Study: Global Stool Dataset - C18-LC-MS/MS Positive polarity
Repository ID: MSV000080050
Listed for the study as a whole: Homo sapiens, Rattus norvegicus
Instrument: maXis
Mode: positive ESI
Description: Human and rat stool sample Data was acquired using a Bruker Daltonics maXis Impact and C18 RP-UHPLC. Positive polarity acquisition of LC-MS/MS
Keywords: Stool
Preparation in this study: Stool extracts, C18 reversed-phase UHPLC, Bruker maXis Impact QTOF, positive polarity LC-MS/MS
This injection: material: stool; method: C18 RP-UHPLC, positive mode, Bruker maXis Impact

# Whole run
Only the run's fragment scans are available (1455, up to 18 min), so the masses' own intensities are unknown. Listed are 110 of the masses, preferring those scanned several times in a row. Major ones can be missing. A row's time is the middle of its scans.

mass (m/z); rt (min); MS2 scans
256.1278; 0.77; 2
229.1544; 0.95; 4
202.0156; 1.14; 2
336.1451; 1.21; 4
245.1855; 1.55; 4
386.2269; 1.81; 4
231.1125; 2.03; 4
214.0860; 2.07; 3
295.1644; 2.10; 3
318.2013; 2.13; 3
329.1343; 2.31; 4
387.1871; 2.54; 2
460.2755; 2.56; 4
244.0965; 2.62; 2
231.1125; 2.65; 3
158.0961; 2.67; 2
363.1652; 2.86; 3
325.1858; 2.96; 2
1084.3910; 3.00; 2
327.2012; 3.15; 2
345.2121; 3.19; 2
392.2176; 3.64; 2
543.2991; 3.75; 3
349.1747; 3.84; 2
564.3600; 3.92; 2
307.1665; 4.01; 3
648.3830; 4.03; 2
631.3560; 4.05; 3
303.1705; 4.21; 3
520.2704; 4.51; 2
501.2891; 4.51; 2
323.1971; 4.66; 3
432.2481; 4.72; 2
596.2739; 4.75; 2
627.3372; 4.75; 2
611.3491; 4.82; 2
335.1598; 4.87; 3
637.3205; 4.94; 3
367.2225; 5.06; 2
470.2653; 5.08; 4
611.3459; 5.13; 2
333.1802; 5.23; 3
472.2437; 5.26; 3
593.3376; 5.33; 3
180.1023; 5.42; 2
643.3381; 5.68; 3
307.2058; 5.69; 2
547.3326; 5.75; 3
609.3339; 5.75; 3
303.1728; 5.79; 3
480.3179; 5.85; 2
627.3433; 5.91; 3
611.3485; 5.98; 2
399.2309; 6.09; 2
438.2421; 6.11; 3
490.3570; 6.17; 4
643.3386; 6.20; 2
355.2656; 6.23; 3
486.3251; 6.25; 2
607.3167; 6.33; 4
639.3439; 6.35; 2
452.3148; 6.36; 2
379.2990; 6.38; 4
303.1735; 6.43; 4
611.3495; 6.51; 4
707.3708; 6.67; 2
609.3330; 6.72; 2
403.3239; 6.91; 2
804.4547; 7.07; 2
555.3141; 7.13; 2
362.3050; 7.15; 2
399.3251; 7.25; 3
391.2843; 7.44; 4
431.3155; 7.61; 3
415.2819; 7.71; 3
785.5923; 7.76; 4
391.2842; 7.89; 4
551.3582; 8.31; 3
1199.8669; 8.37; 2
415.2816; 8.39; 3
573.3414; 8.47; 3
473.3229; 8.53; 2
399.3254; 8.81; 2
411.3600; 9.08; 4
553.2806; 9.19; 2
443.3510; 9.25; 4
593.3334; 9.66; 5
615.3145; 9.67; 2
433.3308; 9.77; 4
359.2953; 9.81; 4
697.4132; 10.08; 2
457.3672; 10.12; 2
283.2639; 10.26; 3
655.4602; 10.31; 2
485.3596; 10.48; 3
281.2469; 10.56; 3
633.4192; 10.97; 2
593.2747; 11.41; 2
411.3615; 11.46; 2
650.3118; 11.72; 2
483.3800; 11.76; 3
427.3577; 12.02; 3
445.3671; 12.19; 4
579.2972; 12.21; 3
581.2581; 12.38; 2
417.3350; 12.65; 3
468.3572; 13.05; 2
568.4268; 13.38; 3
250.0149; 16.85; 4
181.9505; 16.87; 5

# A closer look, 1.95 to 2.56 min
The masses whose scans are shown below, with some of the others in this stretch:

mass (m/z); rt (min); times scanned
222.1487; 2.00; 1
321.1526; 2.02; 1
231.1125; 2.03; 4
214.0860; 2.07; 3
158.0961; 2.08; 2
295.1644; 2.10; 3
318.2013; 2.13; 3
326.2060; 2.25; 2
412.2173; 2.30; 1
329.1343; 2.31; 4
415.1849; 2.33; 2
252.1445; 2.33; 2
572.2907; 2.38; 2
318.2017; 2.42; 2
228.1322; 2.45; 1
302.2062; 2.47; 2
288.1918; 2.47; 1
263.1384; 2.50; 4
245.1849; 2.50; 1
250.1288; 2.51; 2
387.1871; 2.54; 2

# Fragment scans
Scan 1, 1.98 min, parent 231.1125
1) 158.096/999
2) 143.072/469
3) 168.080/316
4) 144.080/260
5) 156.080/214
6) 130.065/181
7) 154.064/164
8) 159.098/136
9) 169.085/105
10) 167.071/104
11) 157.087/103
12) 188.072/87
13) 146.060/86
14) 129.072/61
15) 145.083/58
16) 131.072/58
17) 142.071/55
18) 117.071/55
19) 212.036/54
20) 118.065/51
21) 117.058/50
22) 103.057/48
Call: Likely Tetrahydroharman-3-carboxylic acid, CC1NC(C(=O)O)Cc2c1[nH]c1ccccc21 (C13H14N2O2, [M+H]+). Confidence 0.72. Likely class: Harmala alkaloids.
Assigned peaks:
118.065: C8H8N+
130.065: C9H8N+ indolylmethyl (quinolinium)
143.072: C10H9N+•
144.080: C10H10N+ (loss of C3H5NO2)
146.060: C9H8NO+ (loss of C4H7NO)
154.064: C11H8N+ (loss of C2H7NO2)
156.080: C11H10N+ (loss of C2H5NO2)
158.096: C11H12N+ (loss of C2H3NO2)
168.080: C12H10N+ (loss of CH5NO2)
Structure candidates for C13H14N2O2 [M+H]+, most likely first:
Tetrahydroharman-3-carboxylic acid, CC1NC(C(=O)O)Cc2c1[nH]c1ccccc21, p=72%
CC1c2c([nH]c3ccccc23)CNC1C(=O)O, p=4%
something else, p=24%

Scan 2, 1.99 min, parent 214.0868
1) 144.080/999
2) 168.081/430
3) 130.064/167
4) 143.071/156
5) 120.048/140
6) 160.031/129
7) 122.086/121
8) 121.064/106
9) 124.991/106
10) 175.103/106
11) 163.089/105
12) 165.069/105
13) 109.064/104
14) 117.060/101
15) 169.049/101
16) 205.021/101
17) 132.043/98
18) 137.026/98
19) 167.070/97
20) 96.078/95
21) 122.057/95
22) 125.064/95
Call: Appears at about the same time as scan 1, and together they fit one molecule, C13H14N2O2, as [M+H]+ there and [M+H-NH3]+ here. That would make the ion C13H12NO2+.
Assigned peaks:
109.064: C7H9O+
121.064: C8H9O+ (loss of C5H3NO)
130.064: C9H8N+ (loss of C4H4O2)
144.080: C10H10N+ (loss of C3H2O2)
168.081: C12H10N+ (loss of CH2O2)

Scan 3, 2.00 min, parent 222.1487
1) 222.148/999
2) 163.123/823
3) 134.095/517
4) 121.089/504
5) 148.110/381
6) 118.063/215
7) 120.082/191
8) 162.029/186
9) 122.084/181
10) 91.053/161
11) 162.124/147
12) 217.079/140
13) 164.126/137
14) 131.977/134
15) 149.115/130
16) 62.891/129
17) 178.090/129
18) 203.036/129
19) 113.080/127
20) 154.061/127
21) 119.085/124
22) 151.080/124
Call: Ion formula probably C13H20NO2+. Much of the strong signal is not assigned to this ion.

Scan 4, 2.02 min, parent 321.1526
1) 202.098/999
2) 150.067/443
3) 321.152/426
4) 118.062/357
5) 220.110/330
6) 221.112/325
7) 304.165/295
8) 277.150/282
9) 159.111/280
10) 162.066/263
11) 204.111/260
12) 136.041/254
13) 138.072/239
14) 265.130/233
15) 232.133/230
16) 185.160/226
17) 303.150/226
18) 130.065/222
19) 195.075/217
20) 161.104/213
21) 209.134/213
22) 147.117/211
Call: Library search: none. No confident formula. Fragments with one fitting formula: 147.117 C11H15+.

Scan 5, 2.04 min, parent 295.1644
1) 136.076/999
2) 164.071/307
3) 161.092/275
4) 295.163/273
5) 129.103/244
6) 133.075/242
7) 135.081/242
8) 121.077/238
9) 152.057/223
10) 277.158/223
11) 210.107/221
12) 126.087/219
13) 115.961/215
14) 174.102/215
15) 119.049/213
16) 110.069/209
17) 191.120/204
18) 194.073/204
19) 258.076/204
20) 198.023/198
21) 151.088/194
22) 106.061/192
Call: The ion is C15H23N2O4+. This scan alone may not settle the call.

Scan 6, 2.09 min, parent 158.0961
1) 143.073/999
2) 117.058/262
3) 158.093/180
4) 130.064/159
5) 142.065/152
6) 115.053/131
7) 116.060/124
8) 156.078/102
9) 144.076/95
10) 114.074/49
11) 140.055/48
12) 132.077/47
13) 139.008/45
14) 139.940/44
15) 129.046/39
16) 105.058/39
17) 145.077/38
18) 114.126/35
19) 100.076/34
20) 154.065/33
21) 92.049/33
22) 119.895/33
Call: Likely formula C11H11N ([M+H]+, ion C11H12N+). This scan alone may not settle the call. Confidence 0.93.
Assigned peaks:
130.064: C9H8N+ (loss of C2H4)
142.065: C10H8N+ (loss of CH4)
143.073: C10H9N+•

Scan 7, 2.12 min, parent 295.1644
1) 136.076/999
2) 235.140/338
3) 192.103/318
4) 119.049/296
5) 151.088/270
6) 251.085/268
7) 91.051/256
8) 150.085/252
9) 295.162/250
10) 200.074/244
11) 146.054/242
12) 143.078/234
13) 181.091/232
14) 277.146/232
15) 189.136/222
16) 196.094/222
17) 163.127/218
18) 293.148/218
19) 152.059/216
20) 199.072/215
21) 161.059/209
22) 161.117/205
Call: The ion is C15H23N2O4+. This scan alone may not settle the call.

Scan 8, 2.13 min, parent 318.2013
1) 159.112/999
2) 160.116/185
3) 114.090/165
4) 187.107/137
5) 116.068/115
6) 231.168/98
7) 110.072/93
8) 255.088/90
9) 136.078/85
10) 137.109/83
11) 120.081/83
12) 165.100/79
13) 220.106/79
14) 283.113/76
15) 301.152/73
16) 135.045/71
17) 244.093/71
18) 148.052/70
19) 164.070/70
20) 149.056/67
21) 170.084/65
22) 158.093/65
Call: Ion formula probably C14H28N3O5+. This scan alone may not settle the call. Confidence 0.68.
Assigned peaks:
114.090: C6H12NO+
120.081: C8H10N+
135.045: C8H7O2+
159.112: C7H15N2O2+
164.070: C9H10NO2+
187.107: C8H15N2O3+

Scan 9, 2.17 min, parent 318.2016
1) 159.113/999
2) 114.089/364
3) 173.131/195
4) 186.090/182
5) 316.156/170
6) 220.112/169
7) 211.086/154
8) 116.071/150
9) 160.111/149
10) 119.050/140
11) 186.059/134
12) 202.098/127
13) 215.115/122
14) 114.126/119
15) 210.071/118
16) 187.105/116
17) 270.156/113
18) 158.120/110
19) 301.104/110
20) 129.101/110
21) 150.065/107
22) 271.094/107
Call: Ion formula probably C14H28N3O5+. This scan alone may not settle the call.

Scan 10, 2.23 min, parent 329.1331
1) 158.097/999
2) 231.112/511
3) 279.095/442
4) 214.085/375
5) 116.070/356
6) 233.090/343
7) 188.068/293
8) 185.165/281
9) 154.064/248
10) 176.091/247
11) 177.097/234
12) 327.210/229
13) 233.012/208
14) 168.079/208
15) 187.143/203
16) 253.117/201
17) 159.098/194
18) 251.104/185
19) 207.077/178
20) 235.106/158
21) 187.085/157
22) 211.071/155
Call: Likely formula C14H20N2O7 ([M+H]+, ion C14H21N2O7+). This scan alone may not settle the call. Confidence 0.78.
Assigned peaks:
116.070: C5H10NO2+
154.064: C11H8N+
158.097: C11H12N+
176.091: C7H14NO4+
207.077: C10H11N2O3+
211.071: C9H11N2O4+
214.085: C13H12NO2+
231.112: C13H15N2O2+
235.106: C12H15N2O3+ (loss of C2H6O4)
253.117: C12H17N2O4+ (loss of C2H4O3)
Structure candidates for C14H20N2O7 [M+H]+, most likely first:
CC=C(NC1=C(OC)C(=NCC(=O)O)CC(O)(CO)C1)C(=O)O, p=15%
COC1=C(NC(C(=O)O)C(C)O)C=C(CO)CC1=NCC(=O)O (in silico), p=5%
something else, p=80%

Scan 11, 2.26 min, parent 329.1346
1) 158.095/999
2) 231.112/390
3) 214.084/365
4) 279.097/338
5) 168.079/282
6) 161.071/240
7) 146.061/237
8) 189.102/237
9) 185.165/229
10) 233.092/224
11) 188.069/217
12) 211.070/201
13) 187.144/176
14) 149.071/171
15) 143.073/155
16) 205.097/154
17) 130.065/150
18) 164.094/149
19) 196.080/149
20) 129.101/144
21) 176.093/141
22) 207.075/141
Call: Likely formula C14H20N2O7 ([M+H]+, ion C14H21N2O7+). This scan alone may not settle the call. Confidence 0.88.
Assigned peaks:
129.101: C6H13N2O+
130.065: C9H8N+
143.073: C10H9N+•
146.061: C9H8NO+
149.071: C8H9N2O+
158.095: C11H12N+
161.071: C9H9N2O+
164.094: C9H12N2O+•
176.093: C10H12N2O+•
189.102: C11H13N2O+
205.097: C11H13N2O2+
207.075: C10H11N2O3+
211.070: C9H11N2O4+
214.084: C10H14O5+•
231.112: C13H15N2O2+
233.092: C12H13N2O3+
279.097: C13H15N2O5+
Structure candidates for C14H20N2O7 [M+H]+, most likely first:
CC=C(NC1=C(OC)C(=NCC(=O)O)CC(O)(CO)C1)C(=O)O, p=17%
COC1=C(NC(C(=O)O)C(C)O)C=C(CO)CC1=NCC(=O)O (in silico), p=6%
something else, p=77%

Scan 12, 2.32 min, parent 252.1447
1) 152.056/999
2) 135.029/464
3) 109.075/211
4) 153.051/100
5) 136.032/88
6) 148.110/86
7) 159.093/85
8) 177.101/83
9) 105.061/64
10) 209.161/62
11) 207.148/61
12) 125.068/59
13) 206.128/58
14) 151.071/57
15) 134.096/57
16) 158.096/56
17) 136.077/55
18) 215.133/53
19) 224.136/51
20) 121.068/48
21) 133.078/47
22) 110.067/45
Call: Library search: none. No confident formula. Fragments with one fitting formula: 134.096 C9H12N+, 109.075 C6H9N2+.

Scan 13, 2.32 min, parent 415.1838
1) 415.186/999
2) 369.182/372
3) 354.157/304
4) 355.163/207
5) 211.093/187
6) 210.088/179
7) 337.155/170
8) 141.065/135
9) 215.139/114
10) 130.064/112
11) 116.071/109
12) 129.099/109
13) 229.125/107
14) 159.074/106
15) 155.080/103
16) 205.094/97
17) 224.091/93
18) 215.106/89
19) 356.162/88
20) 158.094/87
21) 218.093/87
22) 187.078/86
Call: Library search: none. No confident formula. Fragments with one fitting formula: 141.065 C6H9N2O2+.

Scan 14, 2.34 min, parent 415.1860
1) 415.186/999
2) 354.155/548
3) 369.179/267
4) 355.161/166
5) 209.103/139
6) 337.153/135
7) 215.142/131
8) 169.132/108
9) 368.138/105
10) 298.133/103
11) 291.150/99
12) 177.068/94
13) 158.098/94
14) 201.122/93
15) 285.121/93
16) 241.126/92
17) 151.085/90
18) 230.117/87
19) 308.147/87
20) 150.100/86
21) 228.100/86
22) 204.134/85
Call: Ion formula probably C22H27N2O6+. Confidence 0.78.
Assigned peaks:
215.142: C15H19O+
228.100: C11H16O5+•
230.117: C14H16NO2+
285.121: C13H19NO6+•
308.147: C16H22NO5+
337.153: C20H21N2O3+ (loss of C2H6O3)
354.155: C20H22N2O4+•
369.179: C21H25N2O4+ (loss of CH2O2)
415.186: precursor

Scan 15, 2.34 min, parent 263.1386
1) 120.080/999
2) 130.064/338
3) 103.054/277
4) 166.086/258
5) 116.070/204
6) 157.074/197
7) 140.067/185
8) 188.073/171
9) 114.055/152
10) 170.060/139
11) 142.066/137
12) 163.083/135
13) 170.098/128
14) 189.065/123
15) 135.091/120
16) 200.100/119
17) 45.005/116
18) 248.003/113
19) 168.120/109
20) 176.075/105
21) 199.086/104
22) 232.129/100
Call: Ion formula probably C14H19N2O3+. Confidence 0.56.
Assigned peaks:
103.054: C8H7+
114.055: C5H8NO2+
116.070: C5H10NO2+
120.080: C8H10N+
130.064: C9H8N+
135.091: C8H11N2+
142.066: C10H8N+
166.086: C9H12NO2+ (loss of C5H7NO)
170.060: C11H8NO+
189.065: C10H9N2O2+ (loss of C4H10O)
199.086: C12H11N2O+

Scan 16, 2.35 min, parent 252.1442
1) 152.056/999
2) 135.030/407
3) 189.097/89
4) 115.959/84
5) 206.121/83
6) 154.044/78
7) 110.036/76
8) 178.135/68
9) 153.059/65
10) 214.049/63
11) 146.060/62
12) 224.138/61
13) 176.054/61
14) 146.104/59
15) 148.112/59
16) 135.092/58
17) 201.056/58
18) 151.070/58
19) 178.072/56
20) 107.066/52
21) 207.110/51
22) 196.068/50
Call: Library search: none. No confident formula. Fragments with one fitting formula: 135.092 C8H11N2+, 135.030 C5H3N4O+.

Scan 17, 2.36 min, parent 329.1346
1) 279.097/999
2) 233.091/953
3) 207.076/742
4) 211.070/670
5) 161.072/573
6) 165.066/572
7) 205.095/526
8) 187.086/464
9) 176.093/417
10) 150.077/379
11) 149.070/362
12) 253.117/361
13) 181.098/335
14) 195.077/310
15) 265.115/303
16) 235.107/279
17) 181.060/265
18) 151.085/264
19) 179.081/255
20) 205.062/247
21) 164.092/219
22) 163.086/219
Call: Likely calcium adduct ion: CaC10H27NO8+. Confidence 0.52.

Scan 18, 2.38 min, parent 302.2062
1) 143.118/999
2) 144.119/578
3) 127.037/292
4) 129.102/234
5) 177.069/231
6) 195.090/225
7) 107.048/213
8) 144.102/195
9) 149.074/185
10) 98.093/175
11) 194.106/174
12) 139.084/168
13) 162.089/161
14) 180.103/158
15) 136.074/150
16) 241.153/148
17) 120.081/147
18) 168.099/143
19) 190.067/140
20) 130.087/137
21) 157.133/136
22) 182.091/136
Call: Ion formula probably C14H28N3O4+. This scan alone may not settle the call.

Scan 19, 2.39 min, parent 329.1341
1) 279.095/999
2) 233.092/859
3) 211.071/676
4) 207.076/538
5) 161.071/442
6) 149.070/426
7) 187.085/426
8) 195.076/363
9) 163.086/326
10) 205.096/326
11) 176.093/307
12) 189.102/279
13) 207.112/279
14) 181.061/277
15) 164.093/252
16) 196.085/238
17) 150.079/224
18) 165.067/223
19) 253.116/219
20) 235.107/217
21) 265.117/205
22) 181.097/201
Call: Likely formula C14H20N2O7 ([M+H]+, ion C14H21N2O7+). Confidence 0.88.
Assigned peaks:
149.070: C8H9N2O+
150.079: C8H10N2O+•
161.071: C9H9N2O+
163.086: C9H11N2O+
164.093: C9H12N2O+•
181.061: C8H9N2O3+
181.097: C9H13N2O2+
189.102: C11H13N2O+
195.076: C9H11N2O3+
196.085: C9H12N2O3+•
205.096: C11H13N2O2+
207.076: C10H11N2O3+
207.112: C11H15N2O2+
211.071: C9H11N2O4+
233.092: C12H13N2O3+
235.107: C12H15N2O3+ (loss of C2H6O4)
265.117: C13H17N2O4+ (loss of CH2O2 + H2O)
Structure candidates for C14H20N2O7 [M+H]+, most likely first:
CC=C(NC1=C(OC)C(=NCC(=O)O)CC(O)(CO)C1)C(=O)O, p=21%
COC1=C(NC(C(=O)O)C(C)O)C=C(CO)CC1=NCC(=O)O (in silico), p=7%
something else, p=72%

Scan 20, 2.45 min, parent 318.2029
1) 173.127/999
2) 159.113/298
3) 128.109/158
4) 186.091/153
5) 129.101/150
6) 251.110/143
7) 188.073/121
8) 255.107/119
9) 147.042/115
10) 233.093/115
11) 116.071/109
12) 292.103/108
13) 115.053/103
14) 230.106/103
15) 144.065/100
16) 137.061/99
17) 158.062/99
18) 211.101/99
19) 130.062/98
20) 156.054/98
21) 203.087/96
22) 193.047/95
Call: Likely formula C14H27N3O5 ([M+H]+, ion C14H28N3O5+). This scan alone may not settle the call. Confidence 0.75.
Assigned peaks:
115.053: C9H7+
116.071: C5H10NO2+
130.062: C4H8N3O2+
144.065: C6H10NO3+
147.042: C7H5N3O+•
159.113: C7H15N2O2+
173.127: C8H17N2O2+
186.091: C12H12NO+
Structure candidates for C14H27N3O5 [M+H]+, most likely first:
Ser-Leu-Val, CC(C)CC(NC(=O)C(N)CO)C(=O)NC(C(=O)O)C(C)C, p=14%
Leu-Ser-Val, CC(C)CC(N)C(=O)NC(CO)C(=O)NC(C(=O)O)C(C)C, p=7%
Ser-Ile-Val, CCC(C)C(NC(=O)C(N)CO)C(=O)NC(C(=O)O)C(C)C, p=5%
something else, p=74%

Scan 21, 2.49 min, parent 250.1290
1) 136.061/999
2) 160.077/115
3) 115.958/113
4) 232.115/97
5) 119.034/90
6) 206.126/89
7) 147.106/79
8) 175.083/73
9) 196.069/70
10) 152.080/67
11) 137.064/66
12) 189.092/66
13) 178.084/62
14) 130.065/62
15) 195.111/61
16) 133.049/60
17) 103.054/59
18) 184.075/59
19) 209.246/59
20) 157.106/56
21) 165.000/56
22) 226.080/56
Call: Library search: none. Formula candidates: C11H16N5O2+, score 0.18. Fragments with one fitting formula: 136.061 C5H6N5+, 133.049 C5H9O4+, 130.065 C9H8N+, 119.034 C4H7O4+, 103.054 C8H7+. Often a marker: 136.061 (protonated adenine); isomers are possible.

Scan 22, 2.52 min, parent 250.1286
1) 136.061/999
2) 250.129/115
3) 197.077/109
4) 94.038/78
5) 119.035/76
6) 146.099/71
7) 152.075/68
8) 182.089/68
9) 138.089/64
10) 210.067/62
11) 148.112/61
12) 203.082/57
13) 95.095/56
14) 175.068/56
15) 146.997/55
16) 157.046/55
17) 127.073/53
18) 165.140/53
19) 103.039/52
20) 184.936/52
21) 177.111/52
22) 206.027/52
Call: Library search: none. No confident formula. Fragments with one fitting formula: 136.061 C5H6N5+, 119.035 C5H3N4+, 103.039 C4H7O3+. Often a marker: 136.061 (protonated adenine); isomers are possible.

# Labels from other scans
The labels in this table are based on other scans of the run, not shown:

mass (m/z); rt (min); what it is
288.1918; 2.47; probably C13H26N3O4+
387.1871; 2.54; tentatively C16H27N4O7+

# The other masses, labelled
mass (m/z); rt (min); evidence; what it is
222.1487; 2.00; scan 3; tentatively C13H20NO2+ (the spectrum may be mixed)
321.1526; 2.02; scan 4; unlabelled
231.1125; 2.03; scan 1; likely Tetrahydroharman-3-carboxylic acid, C13H14N2O2 [M+H]+
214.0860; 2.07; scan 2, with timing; probably [M+H-NH3]+ of the molecule that gives 231.1125 (likely Tetrahydroharman-3-carboxylic acid)
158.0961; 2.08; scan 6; probably C11H11N [M+H]+
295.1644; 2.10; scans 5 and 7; probably C15H23N2O4+
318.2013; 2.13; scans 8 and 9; tentatively C14H28N3O5+
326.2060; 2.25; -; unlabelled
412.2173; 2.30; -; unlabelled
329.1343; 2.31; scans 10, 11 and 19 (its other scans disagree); probably C14H20N2O7 [M+H]+
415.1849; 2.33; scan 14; tentatively C22H27N2O6+
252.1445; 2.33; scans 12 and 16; unlabelled
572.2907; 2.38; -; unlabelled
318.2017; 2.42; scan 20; probably C14H27N3O5 [M+H]+
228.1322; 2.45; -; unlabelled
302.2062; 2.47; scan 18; tentatively C14H28N3O4+
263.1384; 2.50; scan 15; tentatively C14H19N2O3+
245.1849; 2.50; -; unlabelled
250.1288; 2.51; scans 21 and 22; unlabelled

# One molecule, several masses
- At 2.03 min, 2 masses probably come from one molecule, likely Tetrahydroharman-3-carboxylic acid (C13H14N2O2): 231.1125 [M+H]+ and 214.0860 [M+H-NH3]+.